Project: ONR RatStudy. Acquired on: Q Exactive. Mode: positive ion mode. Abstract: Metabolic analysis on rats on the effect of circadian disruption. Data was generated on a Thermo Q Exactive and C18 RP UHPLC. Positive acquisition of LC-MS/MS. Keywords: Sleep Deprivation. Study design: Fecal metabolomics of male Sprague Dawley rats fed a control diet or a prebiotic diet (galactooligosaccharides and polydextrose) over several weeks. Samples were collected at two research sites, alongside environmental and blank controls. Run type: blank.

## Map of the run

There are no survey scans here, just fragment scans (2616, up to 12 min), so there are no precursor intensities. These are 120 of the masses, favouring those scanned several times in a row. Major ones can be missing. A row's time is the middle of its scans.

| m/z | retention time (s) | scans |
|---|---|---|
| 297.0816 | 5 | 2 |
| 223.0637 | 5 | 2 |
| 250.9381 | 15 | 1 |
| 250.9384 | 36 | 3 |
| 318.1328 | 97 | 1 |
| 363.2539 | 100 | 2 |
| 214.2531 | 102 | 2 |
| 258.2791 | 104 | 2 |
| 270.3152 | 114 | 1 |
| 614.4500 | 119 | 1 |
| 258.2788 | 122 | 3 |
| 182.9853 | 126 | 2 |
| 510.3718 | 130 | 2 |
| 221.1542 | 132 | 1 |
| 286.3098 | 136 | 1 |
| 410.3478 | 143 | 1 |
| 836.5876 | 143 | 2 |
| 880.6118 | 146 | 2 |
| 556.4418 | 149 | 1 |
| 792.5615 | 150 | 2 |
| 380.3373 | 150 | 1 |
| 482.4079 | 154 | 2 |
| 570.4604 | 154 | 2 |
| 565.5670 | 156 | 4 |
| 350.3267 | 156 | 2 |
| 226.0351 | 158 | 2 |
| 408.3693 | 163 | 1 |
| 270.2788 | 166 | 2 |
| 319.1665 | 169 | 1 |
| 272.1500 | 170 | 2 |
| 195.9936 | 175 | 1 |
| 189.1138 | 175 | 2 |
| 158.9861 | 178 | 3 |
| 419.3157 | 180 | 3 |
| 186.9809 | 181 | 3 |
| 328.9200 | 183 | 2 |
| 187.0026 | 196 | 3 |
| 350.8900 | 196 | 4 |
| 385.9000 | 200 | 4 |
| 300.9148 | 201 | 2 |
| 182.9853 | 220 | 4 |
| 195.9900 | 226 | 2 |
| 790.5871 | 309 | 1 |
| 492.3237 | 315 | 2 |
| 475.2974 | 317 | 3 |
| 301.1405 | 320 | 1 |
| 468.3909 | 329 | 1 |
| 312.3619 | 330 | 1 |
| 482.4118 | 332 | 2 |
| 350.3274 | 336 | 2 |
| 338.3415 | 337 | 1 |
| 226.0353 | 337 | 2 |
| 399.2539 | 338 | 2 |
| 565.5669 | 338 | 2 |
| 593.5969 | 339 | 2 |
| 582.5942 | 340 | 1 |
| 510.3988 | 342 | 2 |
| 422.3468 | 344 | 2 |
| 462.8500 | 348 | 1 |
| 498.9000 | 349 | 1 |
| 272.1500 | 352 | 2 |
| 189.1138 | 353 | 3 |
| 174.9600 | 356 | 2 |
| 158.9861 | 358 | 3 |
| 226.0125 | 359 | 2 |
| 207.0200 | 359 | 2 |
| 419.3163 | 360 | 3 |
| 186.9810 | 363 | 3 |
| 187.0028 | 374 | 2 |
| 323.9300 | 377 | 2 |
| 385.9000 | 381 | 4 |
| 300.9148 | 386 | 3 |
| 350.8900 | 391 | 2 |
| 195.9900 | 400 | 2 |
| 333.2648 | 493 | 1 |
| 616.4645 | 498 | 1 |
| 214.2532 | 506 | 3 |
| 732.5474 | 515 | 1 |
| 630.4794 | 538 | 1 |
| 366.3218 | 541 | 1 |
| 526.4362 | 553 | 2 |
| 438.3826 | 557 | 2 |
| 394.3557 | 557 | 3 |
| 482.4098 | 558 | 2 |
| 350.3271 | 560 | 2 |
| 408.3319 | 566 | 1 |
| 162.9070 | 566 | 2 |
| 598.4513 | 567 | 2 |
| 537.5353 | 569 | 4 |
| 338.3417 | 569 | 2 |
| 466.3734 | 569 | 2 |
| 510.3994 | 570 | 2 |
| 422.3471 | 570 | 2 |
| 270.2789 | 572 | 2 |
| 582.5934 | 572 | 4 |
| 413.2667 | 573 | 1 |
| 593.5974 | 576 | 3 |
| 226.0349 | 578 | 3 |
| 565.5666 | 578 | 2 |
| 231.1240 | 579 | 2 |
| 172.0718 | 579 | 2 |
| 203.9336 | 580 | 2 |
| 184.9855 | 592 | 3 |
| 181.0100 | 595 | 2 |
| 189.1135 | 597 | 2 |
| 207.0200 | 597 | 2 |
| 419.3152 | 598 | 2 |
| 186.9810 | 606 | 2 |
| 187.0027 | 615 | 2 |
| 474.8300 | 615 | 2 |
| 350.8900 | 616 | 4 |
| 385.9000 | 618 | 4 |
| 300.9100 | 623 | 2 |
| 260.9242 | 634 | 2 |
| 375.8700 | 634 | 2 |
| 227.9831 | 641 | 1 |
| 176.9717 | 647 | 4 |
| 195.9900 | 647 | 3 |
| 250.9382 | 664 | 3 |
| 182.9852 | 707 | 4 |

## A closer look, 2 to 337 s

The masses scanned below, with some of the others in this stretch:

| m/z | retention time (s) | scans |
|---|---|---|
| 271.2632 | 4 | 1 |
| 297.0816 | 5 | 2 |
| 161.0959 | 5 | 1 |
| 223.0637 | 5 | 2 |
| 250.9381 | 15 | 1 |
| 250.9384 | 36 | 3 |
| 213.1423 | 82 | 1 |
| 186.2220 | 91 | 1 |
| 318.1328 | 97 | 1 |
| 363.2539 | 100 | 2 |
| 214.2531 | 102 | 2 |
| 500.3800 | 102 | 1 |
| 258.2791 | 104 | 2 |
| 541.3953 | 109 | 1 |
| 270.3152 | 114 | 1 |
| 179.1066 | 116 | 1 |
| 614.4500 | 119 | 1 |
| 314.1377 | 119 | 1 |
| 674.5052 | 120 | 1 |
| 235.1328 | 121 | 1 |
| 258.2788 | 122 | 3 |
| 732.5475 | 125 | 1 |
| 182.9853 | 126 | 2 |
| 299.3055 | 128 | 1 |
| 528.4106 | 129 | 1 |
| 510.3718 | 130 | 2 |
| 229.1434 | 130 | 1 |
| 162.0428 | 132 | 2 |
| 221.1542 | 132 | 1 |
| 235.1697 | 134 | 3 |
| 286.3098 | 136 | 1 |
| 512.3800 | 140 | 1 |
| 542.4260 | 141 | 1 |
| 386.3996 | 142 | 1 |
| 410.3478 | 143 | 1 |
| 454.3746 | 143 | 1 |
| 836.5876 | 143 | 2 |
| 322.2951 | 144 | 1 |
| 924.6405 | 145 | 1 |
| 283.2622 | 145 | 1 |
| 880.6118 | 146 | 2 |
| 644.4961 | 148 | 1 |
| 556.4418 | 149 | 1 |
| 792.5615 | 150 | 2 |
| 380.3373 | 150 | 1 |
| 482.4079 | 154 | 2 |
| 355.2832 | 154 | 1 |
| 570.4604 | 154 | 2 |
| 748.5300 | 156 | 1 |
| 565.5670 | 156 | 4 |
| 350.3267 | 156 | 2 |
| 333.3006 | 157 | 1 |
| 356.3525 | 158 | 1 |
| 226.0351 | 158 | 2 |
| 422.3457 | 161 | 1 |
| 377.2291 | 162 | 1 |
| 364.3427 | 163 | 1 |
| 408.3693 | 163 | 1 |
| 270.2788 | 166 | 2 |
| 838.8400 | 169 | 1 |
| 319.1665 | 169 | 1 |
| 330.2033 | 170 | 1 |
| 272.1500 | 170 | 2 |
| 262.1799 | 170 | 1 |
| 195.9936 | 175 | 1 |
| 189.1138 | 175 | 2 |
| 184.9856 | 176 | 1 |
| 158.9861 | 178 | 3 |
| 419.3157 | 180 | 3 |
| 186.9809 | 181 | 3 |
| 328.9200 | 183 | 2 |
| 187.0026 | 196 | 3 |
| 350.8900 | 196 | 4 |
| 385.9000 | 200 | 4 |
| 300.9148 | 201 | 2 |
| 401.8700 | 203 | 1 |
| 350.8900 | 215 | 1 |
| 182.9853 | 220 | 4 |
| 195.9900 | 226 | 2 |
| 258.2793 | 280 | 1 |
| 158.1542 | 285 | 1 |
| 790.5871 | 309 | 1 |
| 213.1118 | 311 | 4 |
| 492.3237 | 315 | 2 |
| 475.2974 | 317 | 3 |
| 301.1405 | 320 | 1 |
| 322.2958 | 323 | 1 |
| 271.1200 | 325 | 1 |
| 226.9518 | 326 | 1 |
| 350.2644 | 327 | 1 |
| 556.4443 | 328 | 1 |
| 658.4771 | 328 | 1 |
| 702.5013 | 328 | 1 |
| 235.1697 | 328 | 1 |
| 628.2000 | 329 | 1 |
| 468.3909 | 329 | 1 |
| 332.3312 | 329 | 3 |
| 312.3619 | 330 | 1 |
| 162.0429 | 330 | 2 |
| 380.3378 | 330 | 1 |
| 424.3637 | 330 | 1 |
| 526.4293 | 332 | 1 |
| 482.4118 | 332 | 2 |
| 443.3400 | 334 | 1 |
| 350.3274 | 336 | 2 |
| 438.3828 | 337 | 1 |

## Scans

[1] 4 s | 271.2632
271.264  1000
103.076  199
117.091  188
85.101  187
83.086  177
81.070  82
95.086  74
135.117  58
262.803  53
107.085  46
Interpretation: Likely formula C17H34O2 ([M+H]+, ion C17H35O2+). Estimated probability 0.93. Likely class: Fatty Acyls.
Peaks: 271.264 C17H35O2+ (precursor) | 135.117 C10H15+ | 117.091 C6H13O2+ | 107.085 C8H11+ | 103.076 C5H11O2+ | 95.086 C7H11+ | 85.101 C6H13+ | 83.086 C6H11+ | 81.070 C6H9+

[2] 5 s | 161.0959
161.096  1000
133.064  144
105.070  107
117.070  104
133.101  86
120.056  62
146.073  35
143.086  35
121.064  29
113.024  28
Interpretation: Ion formula C11H13O+; adduct and structure open. Estimated probability 1.00.
Peaks: 161.096 C11H13O+ (precursor) | 146.073 C10H10O+• | 143.086 C11H11+ loss of H2O | 133.101 C10H13+ loss of CO | 133.064 C9H9O+ loss of C2H4 | 121.064 C8H9O+ loss of C3H4 | 117.070 C9H9+ loss of C2H4O | 105.070 C8H9+ loss of C3H4O

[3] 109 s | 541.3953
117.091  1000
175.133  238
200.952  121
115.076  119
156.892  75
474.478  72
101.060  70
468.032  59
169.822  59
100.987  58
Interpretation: Tentatively PPG (9), CC(O)COC(C)COC(C)COC(C)COC(C)COC(C)COC(C)COC(C)COC(C)CO (C27H56O10, [M+H]+). Estimated probability 0.64. Likely class: Organooxygen compounds.
Peaks: 175.133 C9H19O3+ | 117.091 C6H13O2+ | 115.076 C6H11O2+ | 101.060 C5H9O2+ | 100.987 C3HO4+
Ranked candidates for C27H56O10 [M+H]+: PPG (9), CC(O)COC(C)COC(C)COC(C)COC(C)COC(C)COC(C)COC(C)COC(C)CO (0.64) | none of these (0.36)

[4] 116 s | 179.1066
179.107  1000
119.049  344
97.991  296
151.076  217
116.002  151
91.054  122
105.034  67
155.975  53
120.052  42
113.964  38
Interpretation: Likely formula C11H14O2 ([M+H]+, ion C11H15O2+). Estimated probability 0.94.
Peaks: 179.107 C11H15O2+ (precursor) | 151.076 C9H11O2+ loss of C2H4 | 119.049 C8H7O+ loss of C3H8O | 105.034 C7H5O+ loss of C4H10O | 91.054 C7H7+ loss of C4H8O2

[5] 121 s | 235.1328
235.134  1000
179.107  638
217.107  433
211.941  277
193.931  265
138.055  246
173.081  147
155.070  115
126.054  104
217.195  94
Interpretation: Best ion formula, uncertain: C14H19O3+.

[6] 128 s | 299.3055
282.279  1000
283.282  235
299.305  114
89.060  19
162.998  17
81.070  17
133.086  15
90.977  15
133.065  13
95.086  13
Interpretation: [M+H]+ of C18H38N2O; a weak lead is N-(2-aminoethyl)hexadecanamide, CCCCCCCCCCCCCCCC(=O)NCCN or something close to it. Estimated probability 0.59.
Peaks: 299.305 C18H39N2O+ (precursor) | 282.279 C18H36NO+ loss of NH3

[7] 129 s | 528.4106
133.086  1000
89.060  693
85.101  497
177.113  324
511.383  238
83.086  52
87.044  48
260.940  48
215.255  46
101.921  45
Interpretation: Likely formula C26H54O9 ([M+NH4]+, ion C26H58NO9+). Estimated probability 0.94. Likely class: Organooxygen compounds.
Peaks: 511.383 C26H55O9+ loss of NH3 | 177.113 C8H17O4+ | 133.086 C6H13O3+ | 89.060 C4H9O2+ | 87.044 C4H7O2+ | 85.101 C6H13+ | 83.086 C6H11+
Ranked candidates for C26H54O9 [M+NH4]+: CCCCCCCCCCOCCOCCOCCOCCOCCOCCOCCOCCO (0.47) | CC(C)CCCCCCCOCCOCCOCCOCCOCCOCCOCCOCCO (0.08) | CCCCCC(CCC)COCCOCCOCCOCCOCCOCCOCCOCCO (0.04) | none of these (0.41)

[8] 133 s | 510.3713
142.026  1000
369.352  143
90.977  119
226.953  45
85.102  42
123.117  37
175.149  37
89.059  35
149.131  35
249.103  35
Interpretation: Likely CC(C)CCCC(C)C1CCC2C3CC=C4CC(OP(=O)(O)OCCN)CCC4(C)C3CCC12C or a close isomer (C29H52NO4P, [M+H]+). Estimated probability 0.74. Likely class: Steroids and steroid derivatives.
Peaks: 369.352 C27H45+ | 142.026 C2H9NO4P+ | 85.102 C6H13+
Ranked candidates for C29H52NO4P [M+H]+: CC(C)CCCC(C)C1CCC2C3CC=C4CC(OP(=O)(O)OCCN)CCC4(C)C3CCC12C (0.34) | none of these (0.66)

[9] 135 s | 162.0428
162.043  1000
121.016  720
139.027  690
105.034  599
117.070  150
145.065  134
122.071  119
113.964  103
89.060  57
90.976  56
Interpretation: Reads as calcium adduct ion (CaC2H10N4O2+). Estimated probability 0.67.

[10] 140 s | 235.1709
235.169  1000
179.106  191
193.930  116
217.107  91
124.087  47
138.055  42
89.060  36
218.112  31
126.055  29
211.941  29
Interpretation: Best ion formula, uncertain: C15H23O2+.

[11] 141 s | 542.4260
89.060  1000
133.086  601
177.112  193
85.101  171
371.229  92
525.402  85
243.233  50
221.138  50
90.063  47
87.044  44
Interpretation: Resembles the [M+NH4]+ spectrum of Polidocanol (CCCCCCCCCCCCOCCOCCOCCOCCOCCOCCOCCOCCOCCO, m/z 600.4681); the precursor differs by -C3H6O. That gives C27H56O9 ([M+NH4]+). Treat the relationship as a lead only.
Peaks: 525.402 C27H57O9+ loss of NH3 | 371.229 C16H35O9+ | 243.233 C15H31O2+ | 221.138 C10H21O5+ | 177.112 C8H17O4+ | 133.086 C6H13O3+ | 89.060 C4H9O2+ | 87.044 C4H7O2+ | 85.101 C6H13+

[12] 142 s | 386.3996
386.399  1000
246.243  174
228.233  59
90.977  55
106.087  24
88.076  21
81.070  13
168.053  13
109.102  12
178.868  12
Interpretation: Ion formula C24H52NO2+; adduct and structure open. Estimated probability 0.98.
Peaks: 386.399 C24H52NO2+ (precursor) | 246.243 C14H32NO2+ | 228.233 C14H30NO+ | 109.102 C8H13+ | 106.087 C4H12NO2+ | 88.076 C4H10NO+ | 81.070 C6H9+

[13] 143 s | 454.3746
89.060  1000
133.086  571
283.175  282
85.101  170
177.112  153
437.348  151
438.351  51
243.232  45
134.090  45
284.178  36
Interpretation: Likely formula C23H48O7 ([M+NH4]+, ion C23H52NO7+). Estimated probability 0.95. Likely class: Organooxygen compounds.
Peaks: 437.348 C23H49O7+ loss of NH3 | 283.175 C12H27O7+ | 243.232 C15H31O2+ | 177.112 C8H17O4+ | 133.086 C6H13O3+ | 89.060 C4H9O2+ | 85.101 C6H13+
Ranked candidates for C23H48O7 [M+NH4]+: CCCCCCCCCCCOCCOCCOCCOCCOCCOCCO (0.13) | CCCCCCCCCC(C)OCCOCCOCCOCCOCCOCCO (in silico) (0.11) | CCCCCCC(CCCC)OCCOCCOCCOCCOCCOCCO (0.03) | CCCCCCCCC(CC)OCCOCCOCCOCCOCCOCCO (in silico) (0.03) | none of these (0.70)

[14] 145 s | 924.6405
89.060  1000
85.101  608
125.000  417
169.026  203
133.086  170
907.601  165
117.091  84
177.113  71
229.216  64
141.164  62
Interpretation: Likely formula C44H91O16P ([M+NH4]+, ion C44H95NO16P+). Estimated probability 0.81.
Peaks: 229.216 C14H29O2+ | 177.113 C8H17O4+ | 169.026 C4H10O5P+ | 141.164 C10H21+ | 133.086 C6H13O3+ | 125.000 C2H6O4P+ | 117.091 C6H13O2+ | 89.060 C4H9O2+ | 85.101 C6H13+
Ranked candidates for C44H91O16P [M+NH4]+: CCCCCCCCCCOCCOCCOCCOCCOCCOCCOP(=O)(O)OCCOCCOCCOCCOCCOCCOCCCCCCCCCC (0.20) | CCCCCCCCCCOCCOCCOCCOCCOCCOCCOCCOCCOCCOCCOCCOCCOP(=O)(O)OCCCCCCCCCC (in silico) (0.03) | none of these (0.77)

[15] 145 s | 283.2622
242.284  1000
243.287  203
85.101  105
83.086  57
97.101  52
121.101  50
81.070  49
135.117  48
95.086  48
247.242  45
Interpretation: Likely formula C18H34O2 ([M+H]+, ion C18H35O2+). Some main peaks are unassigned, so the spectrum may be mixed.

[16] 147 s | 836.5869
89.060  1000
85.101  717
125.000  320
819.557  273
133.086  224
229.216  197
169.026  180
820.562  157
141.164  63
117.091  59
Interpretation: Precursor loses NH3 to 819.557.

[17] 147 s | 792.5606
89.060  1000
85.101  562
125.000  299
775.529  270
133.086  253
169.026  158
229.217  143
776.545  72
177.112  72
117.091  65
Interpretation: Not annotated.

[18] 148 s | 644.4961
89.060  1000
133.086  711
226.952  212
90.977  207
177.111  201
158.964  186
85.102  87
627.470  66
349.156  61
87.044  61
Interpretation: Likely formula C32H66O11 ([M+NH4]+, ion C32H70NO11+). Estimated probability 0.92. Likely class: Organooxygen compounds.
Peaks: 627.470 C32H67O11+ loss of NH3 | 177.111 C8H17O4+ | 133.086 C6H13O3+ | 89.060 C4H9O2+ | 87.044 C4H7O2+ | 85.102 C6H13+
Ranked candidates for C32H66O11 [M+NH4]+: CCCCCCCCCCCCOCCOCCOCCOCCOCCOCCOCCOCCOCCOCCO (0.61) | none of these (0.39)

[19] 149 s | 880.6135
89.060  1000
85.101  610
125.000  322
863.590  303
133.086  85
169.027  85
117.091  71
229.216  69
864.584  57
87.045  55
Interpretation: Precursor loses NH3 to 863.590.

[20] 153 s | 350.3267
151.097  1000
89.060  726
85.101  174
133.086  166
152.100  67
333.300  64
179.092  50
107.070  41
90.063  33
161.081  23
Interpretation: [M+NH4]+ of C19H40O4; a weak lead is 2-[2-(2-tridecoxyethoxy)ethoxy]ethanol, CCCCCCCCCCCCCOCCOCCOCCO or something close to it. Estimated probability 0.52. Likely class: Organooxygen compounds.
Peaks: 333.300 C19H41O4+ loss of NH3 | 151.097 C6H15O4+ | 107.070 C4H11O3+ | 85.101 C6H13+
Ranked candidates for C19H40O4 [M+NH4]+: 2-[2-(2-tridecoxyethoxy)ethoxy]ethanol, CCCCCCCCCCCCCOCCOCCOCCO (0.31) | 2-[2-(2-tridecan-2-yloxyethoxy)ethoxy]ethanol, CCCCCCCCCCCC(C)OCCOCCOCCO (0.09) | none of these (0.60)

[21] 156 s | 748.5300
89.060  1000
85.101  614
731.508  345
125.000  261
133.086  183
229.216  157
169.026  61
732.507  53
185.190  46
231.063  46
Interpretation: Likely CCCCCCCCCCOCCOCCOCCOCCOP(=O)(O)OCCOCCOCCOCCOCCCCCCCCCC or a close isomer (C36H75O12P, [M+NH4]+). Estimated probability 0.72. Likely class: Organic phosphoric acids and derivatives.
Peaks: 732.507 C35H75NO12P+ loss of CH4 | 731.508 C36H76O12P+ loss of NH3 | 231.063 C6H16O7P+ | 229.216 C14H29O2+ | 185.190 C12H25O+ | 169.026 C4H10O5P+ | 133.086 C6H13O3+ | 125.000 C2H6O4P+ | 89.060 C4H9O2+ | 85.101 C6H13+

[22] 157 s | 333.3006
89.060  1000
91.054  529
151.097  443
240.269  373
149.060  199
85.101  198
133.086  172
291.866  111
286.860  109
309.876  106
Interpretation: Appears at about the same time as scan 20, and together they fit one molecule, C19H40O4, as [M+NH4]+ there and [M+H]+ here. So this ion is probably C19H41O4+.
Peaks: 151.097 C6H15O4+ | 91.054 C7H7+ | 85.101 C6H13+
Ranked candidates for C19H40O4 [M+H]+: 2-[2-(2-tridecoxyethoxy)ethoxy]ethanol, CCCCCCCCCCCCCOCCOCCOCCO (0.57) | 2-[2-[2-(11-methyldodecoxy)ethoxy]ethoxy]ethanol, CC(C)CCCCCCCCCCOCCOCCOCCO (0.04) | none of these (0.39)

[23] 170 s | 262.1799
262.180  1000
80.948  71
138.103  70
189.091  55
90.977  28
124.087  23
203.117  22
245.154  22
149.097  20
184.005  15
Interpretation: Best ion formula, uncertain: C16H24NO2+.

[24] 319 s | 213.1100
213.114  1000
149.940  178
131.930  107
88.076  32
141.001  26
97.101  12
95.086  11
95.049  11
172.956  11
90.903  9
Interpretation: Likely inorganic or metal-containing ion. Estimated probability 0.80.

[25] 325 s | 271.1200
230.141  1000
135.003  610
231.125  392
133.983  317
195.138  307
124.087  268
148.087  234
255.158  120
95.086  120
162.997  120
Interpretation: Not annotated.

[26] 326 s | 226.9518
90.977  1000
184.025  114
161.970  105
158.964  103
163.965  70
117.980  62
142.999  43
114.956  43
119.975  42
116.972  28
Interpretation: Likely salt cluster ion. Estimated probability 0.80.

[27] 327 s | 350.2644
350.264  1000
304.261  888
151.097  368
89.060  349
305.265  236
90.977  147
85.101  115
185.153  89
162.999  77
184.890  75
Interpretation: Candidate ion formulas, none certain: C16H36N3O5+, score 0.09.

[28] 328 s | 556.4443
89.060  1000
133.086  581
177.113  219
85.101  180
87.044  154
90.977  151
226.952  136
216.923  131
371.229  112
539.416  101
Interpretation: [M+NH4]+ of C28H58O9; a weak lead is Octaethylene glycol monododecyl ether, CCCCCCCCCCCCOCCOCCOCCOCCOCCOCCOCCOCCO or something close to it. Estimated probability 0.52. Likely class: Organooxygen compounds.
Peaks: 539.416 C28H59O9+ loss of NH3 | 371.229 C16H35O9+ | 177.113 C8H17O4+ | 133.086 C6H13O3+ | 89.060 C4H9O2+ | 87.044 C4H7O2+ | 85.101 C6H13+
Ranked candidates for C28H58O9 [M+NH4]+: Octaethylene glycol monododecyl ether, CCCCCCCCCCCCOCCOCCOCCOCCOCCOCCOCCOCCO (0.41) | none of these (0.59)

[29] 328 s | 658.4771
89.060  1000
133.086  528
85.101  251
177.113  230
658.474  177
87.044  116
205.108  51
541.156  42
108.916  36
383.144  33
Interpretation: Likely formula C32H64O12 ([M+NH4]+, ion C32H68NO12+). Estimated probability 0.96. Likely class: Carboxylic acids and derivatives.
Peaks: 658.474 C32H68NO12+ (precursor) | 205.108 C9H17O5+ | 177.113 C8H17O4+ | 133.086 C6H13O3+ | 89.060 C4H9O2+ | 87.044 C4H7O2+ | 85.101 C6H13+
Ranked candidates for C32H64O12 [M+NH4]+: CCCCCCCCCCCC(=O)OCCOCCOCCOCCOCCOCCOCCOCCOCCOCCO (0.06) | CCCCCCCCCCOCCOCCOCCOCCOCCOCCOCCOCCOCCOCCOC(C)=O (0.05) | CCCCCCCCCCCCOCCOCCOCCOCCOCCOCCOCCOCCOCCOCC(=O)O (0.04) | CCCCCCCCCCCOCCOCCOCCOCCOCCOCCOCCOCCOCCOCCC(=O)O (in silico) (0.03) | none of these (0.82)

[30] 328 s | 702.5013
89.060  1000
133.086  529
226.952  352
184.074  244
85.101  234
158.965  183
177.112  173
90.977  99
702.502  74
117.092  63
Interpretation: Likely formula C34H68O13 ([M+NH4]+, ion C34H72NO13+). Estimated probability 0.71.
Peaks: 702.502 C34H72NO13+ (precursor) | 177.112 C8H17O4+ | 133.086 C6H13O3+ | 117.092 C6H13O2+ | 89.060 C4H9O2+ | 85.101 C6H13+

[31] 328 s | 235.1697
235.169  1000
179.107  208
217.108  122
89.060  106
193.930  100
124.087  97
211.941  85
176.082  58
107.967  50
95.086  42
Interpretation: Likely formula C15H22O2 ([M+H]+, ion C15H23O2+).

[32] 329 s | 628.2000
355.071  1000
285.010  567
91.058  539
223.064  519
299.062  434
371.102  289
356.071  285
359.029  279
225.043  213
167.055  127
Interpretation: Likely siloxane background ion. Estimated probability 0.95.

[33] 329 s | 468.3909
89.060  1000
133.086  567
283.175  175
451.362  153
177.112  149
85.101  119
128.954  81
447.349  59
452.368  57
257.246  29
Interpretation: Likely formula C24H50O7 ([M+NH4]+, ion C24H54NO7+). Estimated probability 0.81. Likely class: Organooxygen compounds.
Peaks: 451.362 C24H51O7+ loss of NH3 | 283.175 C12H27O7+ | 85.101 C6H13+
Ranked candidates for C24H50O7 [M+NH4]+: Hexaethylene glycol monododecyl ether, CCCCCCCCCCCCOCCOCCOCCOCCOCCOCCO (0.20) | CCCCCCCCCCC(C)OCCOCCOCCOCCOCCOCCO (in silico) (0.05) | none of these (0.75)

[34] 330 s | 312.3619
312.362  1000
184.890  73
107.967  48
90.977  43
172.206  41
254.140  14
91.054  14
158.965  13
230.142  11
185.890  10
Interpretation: Unknown.

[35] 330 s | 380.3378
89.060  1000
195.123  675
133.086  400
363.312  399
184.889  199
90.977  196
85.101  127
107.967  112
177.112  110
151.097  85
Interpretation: Likely 3,6,9,12-Tetraoxatetracosan-1-ol, CCCCCCCCCCCCOCCOCCOCCOCCO or a close isomer (C20H42O5, [M+NH4]+). Estimated probability 0.88. Likely class: Organooxygen compounds.
Peaks: 363.312 C20H43O5+ loss of NH3 | 195.123 C8H19O5+ | 151.097 C6H15O4+ | 85.101 C6H13+
Ranked candidates for C20H42O5 [M+NH4]+: 3,6,9,12-Tetraoxatetracosan-1-ol, CCCCCCCCCCCCOCCOCCOCCOCCO (0.40) | 2-[2-[2-[2-(3-methylundecoxy)ethoxy]ethoxy]ethoxy]ethanol, CCCCCCCCC(C)CCOCCOCCOCCOCCO (0.06) | none of these (0.54)

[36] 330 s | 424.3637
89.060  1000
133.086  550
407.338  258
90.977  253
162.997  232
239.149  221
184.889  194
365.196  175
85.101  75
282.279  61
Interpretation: Likely Laureth-5, CCCCCCCCCCCCOCCOCCOCCOCCOCCO or a close isomer (C22H46O6, [M+NH4]+). Estimated probability 0.88. Likely class: Organooxygen compounds.
Peaks: 407.338 C22H47O6+ loss of NH3 | 239.149 C10H23O6+ | 85.101 C6H13+
Ranked candidates for C22H46O6 [M+NH4]+: Laureth-5, CCCCCCCCCCCCOCCOCCOCCOCCOCCO (0.38) | none of these (0.62)

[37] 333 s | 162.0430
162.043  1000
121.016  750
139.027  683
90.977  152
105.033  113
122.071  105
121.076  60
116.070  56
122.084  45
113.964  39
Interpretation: Unassigned.

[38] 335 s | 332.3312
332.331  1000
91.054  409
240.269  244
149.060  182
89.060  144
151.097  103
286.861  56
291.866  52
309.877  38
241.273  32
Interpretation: [M]+ of C23H42N; a weak lead is Benzyl-dimethyl-tetradecylammonium, CCCCCCCCCCCCCC[N+](C)(C)Cc1ccccc1 or something close to it. A better scan would help confirm this. Estimated probability 0.53.
Peaks: 332.331 C23H42N+ (precursor) | 240.269 C16H34N+ loss of C7H8 | 91.054 C7H7+

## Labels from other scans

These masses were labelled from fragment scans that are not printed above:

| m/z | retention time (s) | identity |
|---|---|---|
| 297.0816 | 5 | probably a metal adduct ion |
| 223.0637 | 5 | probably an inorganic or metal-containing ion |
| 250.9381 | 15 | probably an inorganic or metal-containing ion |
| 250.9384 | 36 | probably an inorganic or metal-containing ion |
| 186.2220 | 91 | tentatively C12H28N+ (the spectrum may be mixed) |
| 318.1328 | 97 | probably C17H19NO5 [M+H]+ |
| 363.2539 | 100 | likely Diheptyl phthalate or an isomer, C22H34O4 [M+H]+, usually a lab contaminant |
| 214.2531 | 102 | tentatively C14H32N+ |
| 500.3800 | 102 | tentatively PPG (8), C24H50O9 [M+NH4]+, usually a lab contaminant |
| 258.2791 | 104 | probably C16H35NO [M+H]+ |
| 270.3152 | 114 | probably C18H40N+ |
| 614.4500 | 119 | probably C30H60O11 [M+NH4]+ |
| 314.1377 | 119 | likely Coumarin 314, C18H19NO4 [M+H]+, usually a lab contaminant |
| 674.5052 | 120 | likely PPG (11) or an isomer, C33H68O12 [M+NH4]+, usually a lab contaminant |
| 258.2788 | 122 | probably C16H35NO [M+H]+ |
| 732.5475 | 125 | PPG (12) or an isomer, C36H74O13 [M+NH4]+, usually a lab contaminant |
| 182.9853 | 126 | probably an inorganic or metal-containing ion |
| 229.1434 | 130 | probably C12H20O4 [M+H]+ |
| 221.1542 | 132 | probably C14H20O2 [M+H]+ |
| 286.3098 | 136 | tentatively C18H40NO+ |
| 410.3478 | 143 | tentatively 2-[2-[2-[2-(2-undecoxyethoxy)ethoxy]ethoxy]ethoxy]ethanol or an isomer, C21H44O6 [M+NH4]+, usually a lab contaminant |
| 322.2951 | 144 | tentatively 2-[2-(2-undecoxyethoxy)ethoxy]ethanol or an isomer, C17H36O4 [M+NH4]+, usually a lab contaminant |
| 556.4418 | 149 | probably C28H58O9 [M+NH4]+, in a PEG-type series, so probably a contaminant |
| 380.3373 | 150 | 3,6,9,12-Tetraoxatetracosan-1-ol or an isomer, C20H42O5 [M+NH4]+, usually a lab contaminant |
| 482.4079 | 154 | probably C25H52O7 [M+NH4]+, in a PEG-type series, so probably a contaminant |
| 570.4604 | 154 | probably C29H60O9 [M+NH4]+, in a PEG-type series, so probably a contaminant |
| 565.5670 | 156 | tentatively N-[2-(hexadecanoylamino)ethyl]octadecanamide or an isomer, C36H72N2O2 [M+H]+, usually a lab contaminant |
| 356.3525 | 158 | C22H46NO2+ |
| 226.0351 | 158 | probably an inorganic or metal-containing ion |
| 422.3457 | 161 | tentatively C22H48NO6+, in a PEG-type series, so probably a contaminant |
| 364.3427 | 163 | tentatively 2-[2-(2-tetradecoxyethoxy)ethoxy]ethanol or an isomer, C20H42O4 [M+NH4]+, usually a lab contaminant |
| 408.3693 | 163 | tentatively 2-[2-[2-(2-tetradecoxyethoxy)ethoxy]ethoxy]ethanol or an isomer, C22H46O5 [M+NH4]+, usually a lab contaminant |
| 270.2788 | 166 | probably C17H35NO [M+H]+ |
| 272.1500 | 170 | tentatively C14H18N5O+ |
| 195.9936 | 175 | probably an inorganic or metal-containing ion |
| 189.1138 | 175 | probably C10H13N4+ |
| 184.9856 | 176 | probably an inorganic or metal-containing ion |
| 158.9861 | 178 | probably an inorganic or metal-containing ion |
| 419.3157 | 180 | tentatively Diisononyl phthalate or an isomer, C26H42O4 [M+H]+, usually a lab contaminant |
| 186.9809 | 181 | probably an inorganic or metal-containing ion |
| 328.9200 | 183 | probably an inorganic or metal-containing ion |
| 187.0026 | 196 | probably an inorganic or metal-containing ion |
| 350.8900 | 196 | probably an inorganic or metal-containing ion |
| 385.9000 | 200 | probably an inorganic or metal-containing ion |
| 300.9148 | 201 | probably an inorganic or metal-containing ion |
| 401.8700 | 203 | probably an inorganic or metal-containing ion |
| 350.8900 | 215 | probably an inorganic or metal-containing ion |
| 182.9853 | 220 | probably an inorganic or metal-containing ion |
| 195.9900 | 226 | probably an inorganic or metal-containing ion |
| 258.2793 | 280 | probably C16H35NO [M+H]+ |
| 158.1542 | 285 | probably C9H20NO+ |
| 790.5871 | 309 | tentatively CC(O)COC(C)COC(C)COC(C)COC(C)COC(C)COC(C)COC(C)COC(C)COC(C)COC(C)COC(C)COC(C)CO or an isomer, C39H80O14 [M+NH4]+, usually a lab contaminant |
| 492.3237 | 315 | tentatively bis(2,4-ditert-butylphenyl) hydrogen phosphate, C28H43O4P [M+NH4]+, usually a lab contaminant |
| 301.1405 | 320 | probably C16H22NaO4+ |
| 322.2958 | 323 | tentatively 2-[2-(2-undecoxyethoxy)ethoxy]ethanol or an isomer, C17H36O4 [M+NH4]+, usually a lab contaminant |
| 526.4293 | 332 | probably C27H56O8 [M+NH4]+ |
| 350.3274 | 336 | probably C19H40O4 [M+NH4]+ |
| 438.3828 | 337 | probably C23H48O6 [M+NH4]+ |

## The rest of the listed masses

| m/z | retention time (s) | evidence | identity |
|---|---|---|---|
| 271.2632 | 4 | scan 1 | probably C17H34O2 [M+H]+ |
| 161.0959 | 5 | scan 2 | C11H13O+ |
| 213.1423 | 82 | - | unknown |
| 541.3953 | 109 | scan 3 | tentatively PPG (9), C27H56O10 [M+H]+, usually a lab contaminant |
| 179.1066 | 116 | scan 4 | probably C11H14O2 [M+H]+ |
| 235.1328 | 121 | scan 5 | tentatively C14H19O3+ |
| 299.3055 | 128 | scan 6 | tentatively N-(2-aminoethyl)hexadecanamide or an isomer, C18H38N2O [M+H]+, usually a lab contaminant |
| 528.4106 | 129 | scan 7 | probably C26H54O9 [M+NH4]+ |
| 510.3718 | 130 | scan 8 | likely CC(C)CCCC(C)C1CCC2C3CC=C4CC(OP(=O)(O)OCCN)CCC4(C)C3CCC12C or an isomer, C29H52NO4P [M+H]+ |
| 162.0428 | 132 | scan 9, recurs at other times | probably a calcium adduct ion (perhaps background, or a peak's tail) |
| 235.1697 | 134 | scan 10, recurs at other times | tentatively C15H23O2+ (perhaps background, or a peak's tail) |
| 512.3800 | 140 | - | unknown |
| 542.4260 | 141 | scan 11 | probably C27H56O9 [M+NH4]+ |
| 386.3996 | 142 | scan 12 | C24H52NO2+ |
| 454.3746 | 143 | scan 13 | probably C23H48O7 [M+NH4]+ |
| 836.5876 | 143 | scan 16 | unknown |
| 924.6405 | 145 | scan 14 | probably C44H91O16P [M+NH4]+ |
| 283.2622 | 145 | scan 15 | probably C18H34O2 [M+H]+ (the spectrum may be mixed) |
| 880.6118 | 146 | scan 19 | unknown |
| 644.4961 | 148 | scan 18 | probably C32H66O11 [M+NH4]+, in a PEG-type series, so probably a contaminant |
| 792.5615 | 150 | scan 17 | unknown |
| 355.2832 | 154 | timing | probably [M+Na]+ of the molecule that gives 350.3267 (tentatively 2-[2-(2-tridecoxyethoxy)ethoxy]ethanol or an isomer), usually a lab contaminant |
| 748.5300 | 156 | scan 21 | likely CCCCCCCCCCOCCOCCOCCOCCOP(=O)(O)OCCOCCOCCOCCOCCCCCCCCCC or an isomer, C36H75O12P [M+NH4]+, usually a lab contaminant |
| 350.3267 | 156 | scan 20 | tentatively 2-[2-(2-tridecoxyethoxy)ethoxy]ethanol or an isomer, C19H40O4 [M+NH4]+, usually a lab contaminant |
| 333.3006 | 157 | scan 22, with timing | probably [M+H]+ of the molecule that gives 350.3267 (tentatively 2-[2-(2-tridecoxyethoxy)ethoxy]ethanol or an isomer), usually a lab contaminant |
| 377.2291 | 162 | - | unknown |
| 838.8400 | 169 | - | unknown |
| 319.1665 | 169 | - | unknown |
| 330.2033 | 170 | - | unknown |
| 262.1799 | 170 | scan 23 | tentatively C16H24NO2+ |
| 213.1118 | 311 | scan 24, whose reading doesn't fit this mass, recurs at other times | unknown (perhaps background, or a peak's tail) |
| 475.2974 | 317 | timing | probably [M+H]+ of the molecule that gives 492.3237 (C28H43O4P), usually a lab contaminant |
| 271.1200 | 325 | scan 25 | unknown |
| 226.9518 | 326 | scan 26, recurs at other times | probably a salt cluster ion (perhaps background, or a peak's tail) |
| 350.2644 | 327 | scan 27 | unknown |
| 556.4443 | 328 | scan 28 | tentatively Octaethylene glycol monododecyl ether or an isomer, C28H58O9 [M+NH4]+, usually a lab contaminant |
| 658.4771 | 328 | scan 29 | probably C32H64O12 [M+NH4]+ |
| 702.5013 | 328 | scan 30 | probably C34H68O13 [M+NH4]+ |
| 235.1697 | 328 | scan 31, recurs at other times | probably C15H22O2 [M+H]+ (perhaps background, or a peak's tail) |
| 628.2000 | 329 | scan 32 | probably a siloxane background ion |
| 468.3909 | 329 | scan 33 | probably C24H50O7 [M+NH4]+ |
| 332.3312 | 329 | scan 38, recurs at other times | tentatively Benzyl-dimethyl-tetradecylammonium or an isomer, C23H42N [M]+, usually a lab contaminant (perhaps background, or a peak's tail) |
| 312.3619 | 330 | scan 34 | unknown |
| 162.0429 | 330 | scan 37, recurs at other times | unknown (perhaps background, or a peak's tail) |
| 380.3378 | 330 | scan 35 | likely 3,6,9,12-Tetraoxatetracosan-1-ol or an isomer, C20H42O5 [M+NH4]+, usually a lab contaminant |
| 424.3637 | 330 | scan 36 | likely Laureth-5 or an isomer, C22H46O6 [M+NH4]+, usually a lab contaminant |
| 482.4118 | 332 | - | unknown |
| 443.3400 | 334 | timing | probably [M+Na]+ of the molecule that gives 438.3828 (C23H48O6) |

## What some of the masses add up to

- At 156 s, 3 masses probably come from one molecule, tentatively 2-[2-(2-tridecoxyethoxy)ethoxy]ethanol or an isomer (C19H40O4), usually a lab contaminant: 350.3267 [M+NH4]+, 333.3006 [M+H]+ and 355.2832 [M+Na]+.
- At 315 s, 2 masses probably come from one molecule, tentatively bis(2,4-ditert-butylphenyl) hydrogen phosphate (C28H43O4P), usually a lab contaminant: 492.3237 [M+NH4]+ and 475.2974 [M+H]+.
- At 337 s, 2 masses probably come from one molecule, C23H48O6: 438.3828 [M+NH4]+ and 443.3400 [M+Na]+.